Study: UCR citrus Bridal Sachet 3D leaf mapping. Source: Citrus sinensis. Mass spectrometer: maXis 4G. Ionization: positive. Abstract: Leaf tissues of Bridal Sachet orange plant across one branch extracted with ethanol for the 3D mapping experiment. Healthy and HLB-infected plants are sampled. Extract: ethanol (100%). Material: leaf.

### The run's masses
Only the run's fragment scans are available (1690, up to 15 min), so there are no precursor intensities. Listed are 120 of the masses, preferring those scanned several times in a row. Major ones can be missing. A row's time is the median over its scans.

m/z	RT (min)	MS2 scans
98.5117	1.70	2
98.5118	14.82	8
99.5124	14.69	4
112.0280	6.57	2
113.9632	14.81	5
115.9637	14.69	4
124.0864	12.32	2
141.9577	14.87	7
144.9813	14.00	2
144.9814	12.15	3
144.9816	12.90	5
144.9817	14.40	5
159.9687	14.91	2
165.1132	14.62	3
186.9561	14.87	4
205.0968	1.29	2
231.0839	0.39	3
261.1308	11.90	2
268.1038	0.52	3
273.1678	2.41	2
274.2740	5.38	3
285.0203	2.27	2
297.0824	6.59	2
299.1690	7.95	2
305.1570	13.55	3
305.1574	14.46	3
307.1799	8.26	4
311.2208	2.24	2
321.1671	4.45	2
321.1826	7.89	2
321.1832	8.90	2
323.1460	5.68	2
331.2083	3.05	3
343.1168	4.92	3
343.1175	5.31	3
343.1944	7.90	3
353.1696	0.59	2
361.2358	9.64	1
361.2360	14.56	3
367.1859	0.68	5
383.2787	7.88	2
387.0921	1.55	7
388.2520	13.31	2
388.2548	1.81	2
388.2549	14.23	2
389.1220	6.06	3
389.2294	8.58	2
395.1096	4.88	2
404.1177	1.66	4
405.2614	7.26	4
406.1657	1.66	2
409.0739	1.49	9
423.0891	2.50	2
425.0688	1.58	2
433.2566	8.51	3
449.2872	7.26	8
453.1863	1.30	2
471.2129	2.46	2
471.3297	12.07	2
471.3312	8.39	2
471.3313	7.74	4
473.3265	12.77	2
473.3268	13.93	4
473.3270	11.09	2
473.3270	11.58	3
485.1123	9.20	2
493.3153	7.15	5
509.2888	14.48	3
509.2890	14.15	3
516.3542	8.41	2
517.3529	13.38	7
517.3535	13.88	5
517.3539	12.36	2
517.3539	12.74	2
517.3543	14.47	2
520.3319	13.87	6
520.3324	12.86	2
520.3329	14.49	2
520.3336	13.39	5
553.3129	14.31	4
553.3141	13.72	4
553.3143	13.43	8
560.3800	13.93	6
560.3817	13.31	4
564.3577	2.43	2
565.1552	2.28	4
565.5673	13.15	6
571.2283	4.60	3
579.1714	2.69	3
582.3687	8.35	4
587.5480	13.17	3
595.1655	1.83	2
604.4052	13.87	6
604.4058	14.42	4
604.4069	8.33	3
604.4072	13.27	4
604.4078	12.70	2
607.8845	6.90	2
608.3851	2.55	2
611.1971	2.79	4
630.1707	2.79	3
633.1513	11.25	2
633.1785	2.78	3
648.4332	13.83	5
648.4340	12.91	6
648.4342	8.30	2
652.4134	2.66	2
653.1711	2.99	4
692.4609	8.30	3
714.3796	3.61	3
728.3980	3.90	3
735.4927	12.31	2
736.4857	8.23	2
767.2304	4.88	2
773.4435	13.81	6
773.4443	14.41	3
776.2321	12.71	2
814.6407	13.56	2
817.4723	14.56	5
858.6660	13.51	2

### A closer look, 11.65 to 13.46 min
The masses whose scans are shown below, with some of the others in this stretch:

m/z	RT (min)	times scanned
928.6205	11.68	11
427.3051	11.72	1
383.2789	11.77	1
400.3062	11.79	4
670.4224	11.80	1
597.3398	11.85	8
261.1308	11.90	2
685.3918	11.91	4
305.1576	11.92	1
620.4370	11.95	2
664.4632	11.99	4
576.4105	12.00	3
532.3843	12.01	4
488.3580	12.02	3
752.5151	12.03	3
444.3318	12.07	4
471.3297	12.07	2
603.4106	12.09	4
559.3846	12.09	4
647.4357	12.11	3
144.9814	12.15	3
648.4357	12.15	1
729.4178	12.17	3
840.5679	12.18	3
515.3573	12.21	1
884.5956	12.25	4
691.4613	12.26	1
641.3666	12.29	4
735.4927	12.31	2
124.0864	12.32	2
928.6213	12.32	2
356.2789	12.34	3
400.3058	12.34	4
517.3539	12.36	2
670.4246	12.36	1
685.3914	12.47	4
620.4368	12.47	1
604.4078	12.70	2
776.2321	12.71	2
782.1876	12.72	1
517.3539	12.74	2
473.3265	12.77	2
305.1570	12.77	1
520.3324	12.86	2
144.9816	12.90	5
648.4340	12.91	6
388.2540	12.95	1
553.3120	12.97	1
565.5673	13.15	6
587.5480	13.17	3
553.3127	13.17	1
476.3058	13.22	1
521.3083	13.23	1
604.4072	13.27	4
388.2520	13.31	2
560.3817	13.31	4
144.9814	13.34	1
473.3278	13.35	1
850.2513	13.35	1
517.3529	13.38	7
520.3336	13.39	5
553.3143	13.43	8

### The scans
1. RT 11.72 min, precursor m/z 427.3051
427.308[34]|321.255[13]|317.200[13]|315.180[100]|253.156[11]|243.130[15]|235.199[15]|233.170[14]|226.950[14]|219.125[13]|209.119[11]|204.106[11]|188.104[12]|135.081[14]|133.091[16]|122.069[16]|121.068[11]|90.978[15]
Best ion formula, uncertain: C24H43O6+. Another ion of the same compound would help confirm this. Some main peaks are unassigned, so the spectrum may be mixed.

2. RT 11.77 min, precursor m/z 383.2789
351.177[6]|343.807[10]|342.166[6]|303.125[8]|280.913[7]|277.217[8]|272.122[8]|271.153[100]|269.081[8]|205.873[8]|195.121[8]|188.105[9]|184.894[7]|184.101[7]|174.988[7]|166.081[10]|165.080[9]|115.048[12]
[M+H]+ of C22H38O5; best candidate, uncertain: Triton X-45(n=4), CC(C)(C)CC(C)(C)c1ccc(OCCOCCOCCOCCO)cc1. A better scan would help confirm this.
Ranked candidates for C22H38O5 [M+H]+: Triton X-45(n=4), CC(C)(C)CC(C)(C)c1ccc(OCCOCCOCCOCCO)cc1, p=61% | none of these, p=39%
Annotated peaks: 277.217 = C18H29O2+ (loss of C4H10O3) | 271.153 = C14H23O5+ (loss of C8H16) | 195.121 = C8H19O5+ (loss of C14H20)

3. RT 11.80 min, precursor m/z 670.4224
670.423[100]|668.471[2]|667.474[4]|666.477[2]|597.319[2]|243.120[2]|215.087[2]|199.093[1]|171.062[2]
The ion is C28H64NO16+. Another ion of the same compound would help confirm this.

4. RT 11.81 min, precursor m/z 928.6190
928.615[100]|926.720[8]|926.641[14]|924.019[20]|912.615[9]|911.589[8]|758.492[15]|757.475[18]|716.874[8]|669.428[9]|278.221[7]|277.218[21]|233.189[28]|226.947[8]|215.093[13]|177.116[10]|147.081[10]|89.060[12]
Losses from the precursor: NH3 to 911.589. By mass alone: 89.060 C4H9O2+. Possible markers: 89.060 (polyethylene glycol unit). Formula: undetermined. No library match.

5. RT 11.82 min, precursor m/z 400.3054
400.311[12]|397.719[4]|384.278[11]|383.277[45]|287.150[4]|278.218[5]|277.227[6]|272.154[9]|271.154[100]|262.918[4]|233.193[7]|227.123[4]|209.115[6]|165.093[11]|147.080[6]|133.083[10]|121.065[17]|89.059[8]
The ion is C22H42NO5+. A better scan would help confirm this.
Annotated peaks: 383.277 = C22H39O5+ (loss of NH3) | 271.154 = C14H23O5+ (loss of C8H19N) | 209.115 = C12H17O3+ | 147.080 = C10H11O+ | 121.065 = C8H9O+

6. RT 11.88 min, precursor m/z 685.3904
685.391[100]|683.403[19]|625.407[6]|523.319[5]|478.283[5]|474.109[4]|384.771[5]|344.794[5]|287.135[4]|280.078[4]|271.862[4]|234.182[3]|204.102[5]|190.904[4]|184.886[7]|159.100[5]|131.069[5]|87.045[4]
Best ion formula, uncertain: C37H58NaO10+. A better scan would help confirm this.

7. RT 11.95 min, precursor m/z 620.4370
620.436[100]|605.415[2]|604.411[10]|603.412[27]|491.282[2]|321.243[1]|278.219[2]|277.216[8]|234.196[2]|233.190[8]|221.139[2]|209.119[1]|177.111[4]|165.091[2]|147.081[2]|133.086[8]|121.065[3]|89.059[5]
[M+NH4]+ of C32H58O10; best candidate, uncertain: Igepal CA, CC(C)(C)CC(C)(C)c1ccc(OCCOCCOCCOCCOCCOCCOCCOCCOCCO)cc1. Class: Benzene and substituted derivatives.
Ranked candidates for C32H58O10 [M+NH4]+: Igepal CA, CC(C)(C)CC(C)(C)c1ccc(OCCOCCOCCOCCOCCOCCOCCOCCOCCO)cc1, p=60% | CCCCCCCCc1ccc(OCCOCCOCCOCCOCCOCCOCCOCCOCCO)cc1, p=13% | none of these, p=27%
Annotated peaks: 620.436 = C32H62NO10+ (precursor) | 603.412 = C32H59O10+ (loss of NH3) | 491.282 = C24H43O10+ (loss of C8H19N) | 321.243 = C20H33O3+ | 277.216 = C18H29O2+ | 221.139 = C10H21O5+ | 165.091 = C10H13O2+ | 147.081 = C10H11O+ | 133.086 = C6H13O3+ | 121.065 = C8H9O+ | 89.059 = C4H9O2+

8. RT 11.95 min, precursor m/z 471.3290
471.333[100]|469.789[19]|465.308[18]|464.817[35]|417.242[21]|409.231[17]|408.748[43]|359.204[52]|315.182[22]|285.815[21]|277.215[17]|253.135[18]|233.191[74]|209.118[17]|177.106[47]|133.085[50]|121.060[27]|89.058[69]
Best ion formula, uncertain: C26H47O7+. A better scan would help confirm this.

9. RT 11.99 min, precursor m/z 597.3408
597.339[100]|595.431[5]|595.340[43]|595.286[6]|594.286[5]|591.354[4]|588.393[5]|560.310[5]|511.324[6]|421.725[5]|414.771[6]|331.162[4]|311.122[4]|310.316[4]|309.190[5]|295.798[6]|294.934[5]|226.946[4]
The ion is C30H54KO9+. Another ion of the same compound would help confirm this.

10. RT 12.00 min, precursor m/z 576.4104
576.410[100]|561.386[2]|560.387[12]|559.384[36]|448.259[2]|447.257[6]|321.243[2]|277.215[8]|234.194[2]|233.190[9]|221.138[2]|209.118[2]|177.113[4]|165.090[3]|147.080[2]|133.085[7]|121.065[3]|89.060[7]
[M+NH4]+ of C30H54O9, probably Anapoe-X-114, CC(C)(C)CC(C)(C)c1ccc(OCCOCCOCCOCCOCCOCCOCCOCCO)cc1. Class: Benzene and substituted derivatives.
Ranked candidates for C30H54O9 [M+NH4]+: Anapoe-X-114, CC(C)(C)CC(C)(C)c1ccc(OCCOCCOCCOCCOCCOCCOCCOCCO)cc1, p=75% | CCCCCCCCc1ccc(OCCOCCOCCOCCOCCOCCOCCOCCO)cc1, p=4% | none of these, p=21%
Annotated peaks: 576.410 = C30H58NO9+ (precursor) | 559.384 = C30H55O9+ (loss of NH3) | 447.257 = C22H39O9+ (piece *c1ccc(OCCOCCOCCOCCOCCOCCOCCOCCO)cc1) | 277.215 = C18H29O2+ (piece *CCOCCOc1ccc(C(C)(C)CC(C)(C)C)cc1) | 221.138 = C10H21O5+ (piece *CCOCCOCCOCCOCCO) | 209.118 = C12H17O3+ | 165.090 = C10H13O2+ | 147.080 = C10H11O+ | 133.085 = C6H13O3+ (piece *CCOCCOCCO) | 121.065 = C8H9O+ | 89.060 = C4H9O2+ (piece *CCOCCO)

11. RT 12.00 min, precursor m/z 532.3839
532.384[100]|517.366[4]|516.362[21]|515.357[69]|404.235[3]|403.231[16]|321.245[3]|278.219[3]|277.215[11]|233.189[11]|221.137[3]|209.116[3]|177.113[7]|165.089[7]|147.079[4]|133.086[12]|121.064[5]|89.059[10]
[M+NH4]+ of C28H50O8, probably CC(C)(C)CC(C)(C)c1ccc(OCCOCCOCCOCCOCCOCCOCCO)cc1.
Ranked candidates for C28H50O8 [M+NH4]+: CC(C)(C)CC(C)(C)c1ccc(OCCOCCOCCOCCOCCOCCOCCO)cc1, p=76% | CCCCCC(C)(C)c1ccc(OCCOCCOCCOCCOCCOCCOCCO)cc1, p=4% | none of these, p=20%
Annotated peaks: 532.384 = C28H54NO8+ (precursor) | 515.357 = C28H51O8+ (loss of NH3) | 403.231 = C20H35O8+ (piece *c1ccc(OCCOCCOCCOCCOCCOCCOCCO)cc1) | 277.215 = C18H29O2+ (piece *CCOCCOc1ccc(C(C)(C)CC(C)(C)C)cc1) | 209.116 = C12H17O3+ | 165.089 = C10H13O2+ | 147.079 = C10H11O+ | 121.064 = C8H9O+

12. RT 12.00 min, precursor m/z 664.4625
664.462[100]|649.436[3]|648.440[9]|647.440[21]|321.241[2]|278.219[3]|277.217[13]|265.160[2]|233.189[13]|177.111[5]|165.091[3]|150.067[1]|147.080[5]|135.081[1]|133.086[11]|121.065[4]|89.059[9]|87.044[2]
[M+NH4]+ of C34H62O11; best candidate, uncertain: Oxtoxynol-10, CC(C)(C)CC(C)(C)c1ccc(OCCOCCOCCOCCOCCOCCOCCOCCOCCOCCO)cc1.
Ranked candidates for C34H62O11 [M+NH4]+: Oxtoxynol-10, CC(C)(C)CC(C)(C)c1ccc(OCCOCCOCCOCCOCCOCCOCCOCCOCCOCCO)cc1, p=60% | CCCCCCCCc1ccc(OCCOCCOCCOCCOCCOCCOCCOCCOCCOCCO)cc1, p=10% | CCCCCC(C)(C)c1ccc(OCCOCCOCCOCCOCCOCCOCCOCCOCCOCCO)cc1, p=4% | none of these, p=26%
Annotated peaks: 664.462 = C34H66NO11+ (precursor) | 647.440 = C34H63O11+ (loss of NH3) | 321.241 = C20H33O3+ | 277.217 = C18H29O2+ | 265.160 = C19H21O+ | 165.091 = C10H13O2+ | 147.080 = C10H11O+ | 135.081 = C9H11O+ | 133.086 = C6H13O3+ | 121.065 = C8H9O+ | 89.059 = C4H9O2+ | 87.044 = C4H7O2+

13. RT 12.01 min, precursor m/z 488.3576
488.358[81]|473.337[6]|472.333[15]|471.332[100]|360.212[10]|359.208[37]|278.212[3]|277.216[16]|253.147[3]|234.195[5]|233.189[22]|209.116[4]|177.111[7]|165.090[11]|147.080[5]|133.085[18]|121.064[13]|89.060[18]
[M+NH4]+ of C26H46O7, probably CC(C)(C)CC(C)(C)c1ccc(OCCOCCOCCOCCOCCOCCO)cc1. Class: Benzene and substituted derivatives.
Ranked candidates for C26H46O7 [M+NH4]+: CC(C)(C)CC(C)(C)c1ccc(OCCOCCOCCOCCOCCOCCO)cc1, p=76% | none of these, p=24%
Annotated peaks: 488.358 = C26H50NO7+ (precursor) | 471.332 = C26H47O7+ (loss of NH3) | 359.208 = C18H31O7+ (piece *c1ccc(OCCOCCOCCOCCOCCOCCO)cc1) | 209.116 = C12H17O3+ | 165.090 = C10H13O2+ | 147.080 = C10H11O+ | 121.064 = C8H9O+

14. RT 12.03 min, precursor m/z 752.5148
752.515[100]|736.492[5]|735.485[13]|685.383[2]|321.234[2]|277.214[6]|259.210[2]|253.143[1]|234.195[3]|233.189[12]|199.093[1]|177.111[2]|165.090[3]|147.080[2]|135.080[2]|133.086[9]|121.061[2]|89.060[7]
Tentatively CC(C)(C)CC(C)(C)c1ccc(OCCOCCOCCOCCOCCOCCOCCOCCOCCOCCOCCOCCO)cc1 or a related isomer (C38H70O13, [M+NH4]+).
Ranked candidates for C38H70O13 [M+NH4]+: CC(C)(C)CC(C)(C)c1ccc(OCCOCCOCCOCCOCCOCCOCCOCCOCCOCCOCCOCCO)cc1, p=45% | CCCCCCCCc1ccc(OCCOCCOCCOCCOCCOCCOCCOCCOCCOCCOCCOCCO)cc1, p=12% | none of these, p=43%
Annotated peaks: 752.515 = C38H74NO13+ (precursor) | 735.485 = C38H71O13+ (loss of NH3) | 277.214 = C18H29O2+ | 253.143 = C14H21O4+ | 165.090 = C10H13O2+ | 147.080 = C10H11O+ | 135.080 = C9H11O+ | 133.086 = C6H13O3+ | 89.060 = C4H9O2+

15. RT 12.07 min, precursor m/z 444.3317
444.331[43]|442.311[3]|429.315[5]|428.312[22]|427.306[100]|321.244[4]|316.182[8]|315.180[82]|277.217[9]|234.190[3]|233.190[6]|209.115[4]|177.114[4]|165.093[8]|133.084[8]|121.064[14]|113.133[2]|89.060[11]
[M+NH4]+ of C24H42O6, probably CC(C)(C)CC(C)(C)c1ccc(OCCOCCOCCOCCOCCO)cc1. Class: Benzene and substituted derivatives.
Ranked candidates for C24H42O6 [M+NH4]+: CC(C)(C)CC(C)(C)c1ccc(OCCOCCOCCOCCOCCO)cc1, p=75% | CCCCCC(C)(C)c1ccc(OCCOCCOCCOCCOCCO)cc1, p=5% | none of these, p=20%
Annotated peaks: 444.331 = C24H46NO6+ (precursor) | 427.306 = C24H43O6+ (loss of NH3) | 315.180 = C16H27O6+ (piece *c1ccc(OCCOCCOCCOCCOCCO)cc1) | 121.064 = C8H9O+

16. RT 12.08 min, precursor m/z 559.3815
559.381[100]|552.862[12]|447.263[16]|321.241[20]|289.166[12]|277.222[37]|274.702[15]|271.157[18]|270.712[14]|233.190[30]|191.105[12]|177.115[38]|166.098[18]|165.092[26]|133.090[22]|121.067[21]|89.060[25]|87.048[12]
Best ion formula, uncertain: C30H55O9+. A better scan would help confirm this.

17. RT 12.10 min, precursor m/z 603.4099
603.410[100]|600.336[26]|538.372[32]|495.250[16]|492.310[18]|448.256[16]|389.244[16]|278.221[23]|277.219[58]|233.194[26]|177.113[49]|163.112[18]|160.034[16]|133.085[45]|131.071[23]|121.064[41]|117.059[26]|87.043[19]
Best ion formula, uncertain: C32H59O10+. A better scan would help confirm this.

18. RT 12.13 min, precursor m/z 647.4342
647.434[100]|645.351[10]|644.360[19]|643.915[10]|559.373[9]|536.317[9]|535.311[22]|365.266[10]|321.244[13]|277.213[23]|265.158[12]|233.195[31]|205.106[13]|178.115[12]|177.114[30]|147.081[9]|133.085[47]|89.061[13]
Best ion formula, uncertain: C34H63O11+.

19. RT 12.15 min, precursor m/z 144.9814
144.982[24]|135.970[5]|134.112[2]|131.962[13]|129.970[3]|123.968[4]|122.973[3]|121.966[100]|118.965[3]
Reads as inorganic or metal-containing ion.

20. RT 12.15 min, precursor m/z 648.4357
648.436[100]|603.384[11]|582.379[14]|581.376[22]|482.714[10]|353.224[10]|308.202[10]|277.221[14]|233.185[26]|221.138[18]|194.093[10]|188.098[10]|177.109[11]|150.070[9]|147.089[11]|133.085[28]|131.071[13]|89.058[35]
Best ion formula, uncertain: C34H63O11+. What was isolated is the M+1 isotope of that ion.

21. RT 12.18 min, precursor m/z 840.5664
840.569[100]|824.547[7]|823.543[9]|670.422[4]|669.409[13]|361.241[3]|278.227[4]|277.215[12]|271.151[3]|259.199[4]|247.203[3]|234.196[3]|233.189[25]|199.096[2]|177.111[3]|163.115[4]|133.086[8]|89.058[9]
Best ion formula, uncertain: C42H82NO15+.
Ranked candidates for C42H78O15 [M+NH4]+: Triton X-100.14, CC(C)(C)CC(C)(C)c1ccc(OCCOCCOCCOCCOCCOCCOCCOCCOCCOCCOCCOCCOCCOCCO)cc1, p=18% | CCCCCCCCc1ccc(OCCOCCOCCOCCOCCOCCOCCOCCOCCOCCOCCOCCOCCOCCO)cc1, p=7% | none of these, p=75%
Annotated peaks: 823.543 = C42H79O15+ (loss of NH3) | 669.409 = C32H61O14+ (loss of C10H21NO) | 277.215 = C18H29O2+ | 271.151 = C14H23O5+ | 247.203 = C17H27O+ | 199.096 = C10H15O4+ | 133.086 = C6H13O3+ | 89.058 = C4H9O2+

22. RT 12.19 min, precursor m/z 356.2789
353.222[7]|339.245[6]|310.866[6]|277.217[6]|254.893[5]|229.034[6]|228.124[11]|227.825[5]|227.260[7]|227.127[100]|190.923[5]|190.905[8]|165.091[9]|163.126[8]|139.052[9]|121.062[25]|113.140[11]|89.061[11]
Best ion formula, uncertain: C20H38NO4+.
Annotated peaks: 277.217 = C18H29O2+ | 228.124 = C11H18NO4+ (loss of C9H20) | 227.127 = C12H19O4+ (loss of C8H19N) | 165.091 = C10H13O2+

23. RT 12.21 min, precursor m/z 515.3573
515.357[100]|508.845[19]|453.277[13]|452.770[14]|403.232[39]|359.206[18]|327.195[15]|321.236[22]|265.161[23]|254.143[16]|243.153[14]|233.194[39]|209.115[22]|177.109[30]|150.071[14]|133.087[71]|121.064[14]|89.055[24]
Best ion formula, uncertain: C28H51O8+. A better scan would help confirm this.

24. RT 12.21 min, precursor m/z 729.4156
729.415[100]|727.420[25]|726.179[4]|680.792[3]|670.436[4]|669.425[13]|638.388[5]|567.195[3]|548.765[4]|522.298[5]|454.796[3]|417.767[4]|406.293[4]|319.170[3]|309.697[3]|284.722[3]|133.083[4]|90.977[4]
Best ion formula, uncertain: C36H66KO12+. Another ion of the same compound would help confirm this.

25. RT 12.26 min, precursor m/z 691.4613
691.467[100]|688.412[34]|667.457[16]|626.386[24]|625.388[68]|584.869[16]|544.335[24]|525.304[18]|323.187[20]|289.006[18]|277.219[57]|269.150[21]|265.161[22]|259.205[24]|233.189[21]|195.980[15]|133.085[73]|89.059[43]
Best ion formula, uncertain: C36H67O12+.

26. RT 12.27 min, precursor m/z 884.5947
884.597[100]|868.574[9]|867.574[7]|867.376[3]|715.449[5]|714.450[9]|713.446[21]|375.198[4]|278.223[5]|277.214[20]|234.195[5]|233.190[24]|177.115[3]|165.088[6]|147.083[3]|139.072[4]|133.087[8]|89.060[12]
By mass alone: 89.060 C4H9O2+. Possible markers: 89.060 (polyethylene glycol unit). Formula: undetermined. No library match.

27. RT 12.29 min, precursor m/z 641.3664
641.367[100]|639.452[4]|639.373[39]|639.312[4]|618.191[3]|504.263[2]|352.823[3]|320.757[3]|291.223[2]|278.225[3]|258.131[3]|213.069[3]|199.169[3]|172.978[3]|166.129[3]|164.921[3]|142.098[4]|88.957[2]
The ion is C32H58KO10+. Another ion of the same compound would help confirm this.

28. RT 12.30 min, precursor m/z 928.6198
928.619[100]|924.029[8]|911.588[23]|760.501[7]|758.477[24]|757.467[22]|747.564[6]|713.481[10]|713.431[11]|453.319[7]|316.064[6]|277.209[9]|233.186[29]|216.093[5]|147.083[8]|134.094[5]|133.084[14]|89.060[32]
Losses from the precursor: NH3 to 911.588. By mass alone: 89.060 C4H9O2+. Possible markers: 89.060 (polyethylene glycol unit). Formula: undetermined. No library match.

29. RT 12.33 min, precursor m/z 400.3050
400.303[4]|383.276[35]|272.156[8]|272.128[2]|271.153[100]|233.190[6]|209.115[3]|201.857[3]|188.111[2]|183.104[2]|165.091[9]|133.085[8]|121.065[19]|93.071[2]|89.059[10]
[M+NH4]+ of C22H38O5; best candidate, uncertain: Triton X-45(n=4), CC(C)(C)CC(C)(C)c1ccc(OCCOCCOCCOCCO)cc1. Class: Benzene and substituted derivatives.
Ranked candidates for C22H38O5 [M+NH4]+: Triton X-45(n=4), CC(C)(C)CC(C)(C)c1ccc(OCCOCCOCCOCCO)cc1, p=67% | CCCCCC(C)(C)c1ccc(OCCOCCOCCOCCO)cc1, p=3% | none of these, p=30%
Annotated peaks: 400.303 = C22H42NO5+ (precursor) | 383.276 = C22H39O5+ (loss of NH3) | 271.153 = C14H23O5+ (loss of C8H19N) | 165.091 = C10H13O2+ | 121.065 = C8H9O+

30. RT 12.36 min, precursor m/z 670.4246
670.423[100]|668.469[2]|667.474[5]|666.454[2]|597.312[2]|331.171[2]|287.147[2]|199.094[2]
Best ion formula, uncertain: C28H64NO16+. Another ion of the same compound would help confirm this.

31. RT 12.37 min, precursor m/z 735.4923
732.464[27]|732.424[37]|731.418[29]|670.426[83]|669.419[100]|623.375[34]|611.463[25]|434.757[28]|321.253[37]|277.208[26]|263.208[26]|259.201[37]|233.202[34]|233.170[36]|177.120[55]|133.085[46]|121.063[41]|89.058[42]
Best ion formula, uncertain: C38H71O13+. A better scan would help confirm this.

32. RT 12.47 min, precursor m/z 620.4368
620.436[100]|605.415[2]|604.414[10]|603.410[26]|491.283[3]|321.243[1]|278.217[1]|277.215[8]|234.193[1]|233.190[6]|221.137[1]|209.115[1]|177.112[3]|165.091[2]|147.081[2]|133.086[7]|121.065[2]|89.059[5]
[M+NH4]+ of C32H58O10; best candidate, uncertain: Igepal CA, CC(C)(C)CC(C)(C)c1ccc(OCCOCCOCCOCCOCCOCCOCCOCCOCCO)cc1.
Ranked candidates for C32H58O10 [M+NH4]+: Igepal CA, CC(C)(C)CC(C)(C)c1ccc(OCCOCCOCCOCCOCCOCCOCCOCCOCCO)cc1, p=60% | CCCCCCCCc1ccc(OCCOCCOCCOCCOCCOCCOCCOCCOCCO)cc1, p=13% | none of these, p=27%
Annotated peaks: 620.436 = C32H62NO10+ (precursor) | 603.410 = C32H59O10+ (loss of NH3) | 491.283 = C24H43O10+ (loss of C8H19N) | 321.243 = C20H33O3+ | 277.215 = C18H29O2+ | 221.137 = C10H21O5+ | 209.115 = C12H17O3+ | 165.091 = C10H13O2+ | 147.081 = C10H11O+ | 133.086 = C6H13O3+ | 121.065 = C8H9O+ | 89.059 = C4H9O2+

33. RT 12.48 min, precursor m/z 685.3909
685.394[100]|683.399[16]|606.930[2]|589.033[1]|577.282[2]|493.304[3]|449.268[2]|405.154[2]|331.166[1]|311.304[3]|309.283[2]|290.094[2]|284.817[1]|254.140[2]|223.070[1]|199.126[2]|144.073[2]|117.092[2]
Best ion formula, uncertain: C34H62KO11+. Another ion of the same compound would help confirm this.

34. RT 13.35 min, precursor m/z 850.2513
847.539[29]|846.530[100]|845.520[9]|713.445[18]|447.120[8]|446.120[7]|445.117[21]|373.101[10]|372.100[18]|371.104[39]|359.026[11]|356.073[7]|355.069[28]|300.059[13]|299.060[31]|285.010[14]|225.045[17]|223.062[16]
Reads as siloxane background ion. A better scan would help confirm this.

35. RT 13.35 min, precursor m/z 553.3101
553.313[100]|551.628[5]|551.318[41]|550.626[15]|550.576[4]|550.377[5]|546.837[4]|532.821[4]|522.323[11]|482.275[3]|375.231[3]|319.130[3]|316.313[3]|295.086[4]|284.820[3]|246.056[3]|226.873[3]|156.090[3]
Best ion formula, uncertain: C28H50KO8+. Another ion of the same compound would help confirm this.

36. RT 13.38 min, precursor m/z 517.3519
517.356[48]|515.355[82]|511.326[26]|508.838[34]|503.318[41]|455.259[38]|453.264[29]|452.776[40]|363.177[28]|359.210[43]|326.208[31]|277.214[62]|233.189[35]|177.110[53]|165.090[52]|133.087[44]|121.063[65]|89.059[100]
Best ion formula, uncertain: C28H51O8+. What was isolated is the M+2 isotope of that ion.

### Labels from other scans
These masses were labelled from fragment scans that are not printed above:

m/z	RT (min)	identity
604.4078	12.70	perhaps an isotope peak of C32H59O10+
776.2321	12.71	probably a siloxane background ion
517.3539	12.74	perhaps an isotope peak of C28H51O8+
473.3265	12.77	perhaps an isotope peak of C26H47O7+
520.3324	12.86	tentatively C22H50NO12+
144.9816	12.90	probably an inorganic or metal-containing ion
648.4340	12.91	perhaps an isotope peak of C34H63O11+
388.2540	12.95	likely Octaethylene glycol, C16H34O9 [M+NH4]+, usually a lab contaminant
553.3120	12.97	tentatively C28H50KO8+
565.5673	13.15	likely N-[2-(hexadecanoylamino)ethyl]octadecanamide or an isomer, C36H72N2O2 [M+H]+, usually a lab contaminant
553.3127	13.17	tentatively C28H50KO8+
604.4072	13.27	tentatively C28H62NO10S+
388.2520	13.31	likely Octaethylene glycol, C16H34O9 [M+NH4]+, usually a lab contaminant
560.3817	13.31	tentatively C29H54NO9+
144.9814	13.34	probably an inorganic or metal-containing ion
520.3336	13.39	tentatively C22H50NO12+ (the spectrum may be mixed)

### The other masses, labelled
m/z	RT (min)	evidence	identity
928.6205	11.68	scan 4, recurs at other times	unknown (perhaps background, or a peak's tail)
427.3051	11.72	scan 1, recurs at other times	tentatively C24H43O6+ (the spectrum may be mixed) (perhaps background, or a peak's tail)
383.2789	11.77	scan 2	tentatively Triton X-45(n=4), C22H38O5 [M+H]+, usually a lab contaminant
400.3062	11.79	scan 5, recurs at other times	probably C22H42NO5+ (perhaps background, or a peak's tail)
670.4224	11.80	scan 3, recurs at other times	probably C28H64NO16+ (perhaps background, or a peak's tail)
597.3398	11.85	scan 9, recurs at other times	probably C30H54KO9+ (perhaps background, or a peak's tail)
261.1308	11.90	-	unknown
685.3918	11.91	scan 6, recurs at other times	tentatively C37H58NaO10+ (perhaps background, or a peak's tail)
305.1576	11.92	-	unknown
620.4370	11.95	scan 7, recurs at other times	tentatively Igepal CA, C32H58O10 [M+NH4]+, usually a lab contaminant (perhaps background, or a peak's tail)
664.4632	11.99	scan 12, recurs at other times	tentatively Oxtoxynol-10, C34H62O11 [M+NH4]+, usually a lab contaminant (perhaps background, or a peak's tail)
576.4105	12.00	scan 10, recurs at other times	likely Anapoe-X-114, C30H54O9 [M+NH4]+, usually a lab contaminant (perhaps background, or a peak's tail)
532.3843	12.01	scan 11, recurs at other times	likely CC(C)(C)CC(C)(C)c1ccc(OCCOCCOCCOCCOCCOCCOCCO)cc1, C28H50O8 [M+NH4]+, usually a lab contaminant (perhaps background, or a peak's tail)
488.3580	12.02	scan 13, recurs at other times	likely CC(C)(C)CC(C)(C)c1ccc(OCCOCCOCCOCCOCCOCCO)cc1, C26H46O7 [M+NH4]+, usually a lab contaminant (perhaps background, or a peak's tail)
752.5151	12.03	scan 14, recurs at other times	tentatively CC(C)(C)CC(C)(C)c1ccc(OCCOCCOCCOCCOCCOCCOCCOCCOCCOCCOCCOCCO)cc1 or an isomer, C38H70O13 [M+NH4]+, usually a lab contaminant (perhaps background, or a peak's tail)
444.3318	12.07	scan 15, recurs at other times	likely CC(C)(C)CC(C)(C)c1ccc(OCCOCCOCCOCCOCCO)cc1, C24H42O6 [M+NH4]+, usually a lab contaminant (perhaps background, or a peak's tail)
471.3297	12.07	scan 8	tentatively C26H47O7+
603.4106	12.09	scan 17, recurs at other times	tentatively C32H59O10+ (perhaps background, or a peak's tail)
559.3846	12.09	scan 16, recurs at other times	tentatively C30H55O9+ (perhaps background, or a peak's tail)
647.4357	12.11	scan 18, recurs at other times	tentatively C34H63O11+ (perhaps background, or a peak's tail)
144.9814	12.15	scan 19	probably an inorganic or metal-containing ion
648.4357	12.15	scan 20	perhaps an isotope peak of C34H63O11+
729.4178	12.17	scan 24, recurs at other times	tentatively C36H66KO12+ (perhaps background, or a peak's tail)
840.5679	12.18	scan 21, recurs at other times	tentatively C42H82NO15+ (perhaps background, or a peak's tail)
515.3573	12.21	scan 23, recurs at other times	tentatively C28H51O8+ (perhaps background, or a peak's tail)
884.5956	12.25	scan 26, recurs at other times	unknown (perhaps background, or a peak's tail)
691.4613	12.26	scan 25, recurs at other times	tentatively C36H67O12+ (perhaps background, or a peak's tail)
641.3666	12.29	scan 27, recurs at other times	probably C32H58KO10+ (perhaps background, or a peak's tail)
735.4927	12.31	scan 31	tentatively C38H71O13+
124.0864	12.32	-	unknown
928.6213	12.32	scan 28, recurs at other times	unknown (perhaps background, or a peak's tail)
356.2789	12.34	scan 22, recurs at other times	tentatively C20H38NO4+ (perhaps background, or a peak's tail)
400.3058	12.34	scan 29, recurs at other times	tentatively Triton X-45(n=4), C22H38O5 [M+NH4]+, usually a lab contaminant (perhaps background, or a peak's tail)
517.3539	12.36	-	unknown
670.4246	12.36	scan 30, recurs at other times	tentatively C28H64NO16+ (perhaps background, or a peak's tail)
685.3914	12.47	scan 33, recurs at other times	tentatively C34H62KO11+ (perhaps background, or a peak's tail)
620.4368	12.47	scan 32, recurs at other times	tentatively Igepal CA, C32H58O10 [M+NH4]+, usually a lab contaminant (perhaps background, or a peak's tail)
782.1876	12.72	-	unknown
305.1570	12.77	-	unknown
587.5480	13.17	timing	probably [M+Na]+ of the molecule that gives 565.5673 (likely N-[2-(hexadecanoylamino)ethyl]octadecanamide or an isomer), usually a lab contaminant
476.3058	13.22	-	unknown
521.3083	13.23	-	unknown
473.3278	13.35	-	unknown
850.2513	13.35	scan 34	probably a siloxane background ion
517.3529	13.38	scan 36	perhaps an isotope peak of C28H51O8+
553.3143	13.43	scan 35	tentatively C28H50KO8+

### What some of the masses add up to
- At 13.15 min, 2 masses probably come from one molecule, likely N-[2-(hexadecanoylamino)ethyl]octadecanamide or an isomer (C36H72N2O2), usually a lab contaminant: 565.5673 [M+H]+ and 587.5480 [M+Na]+.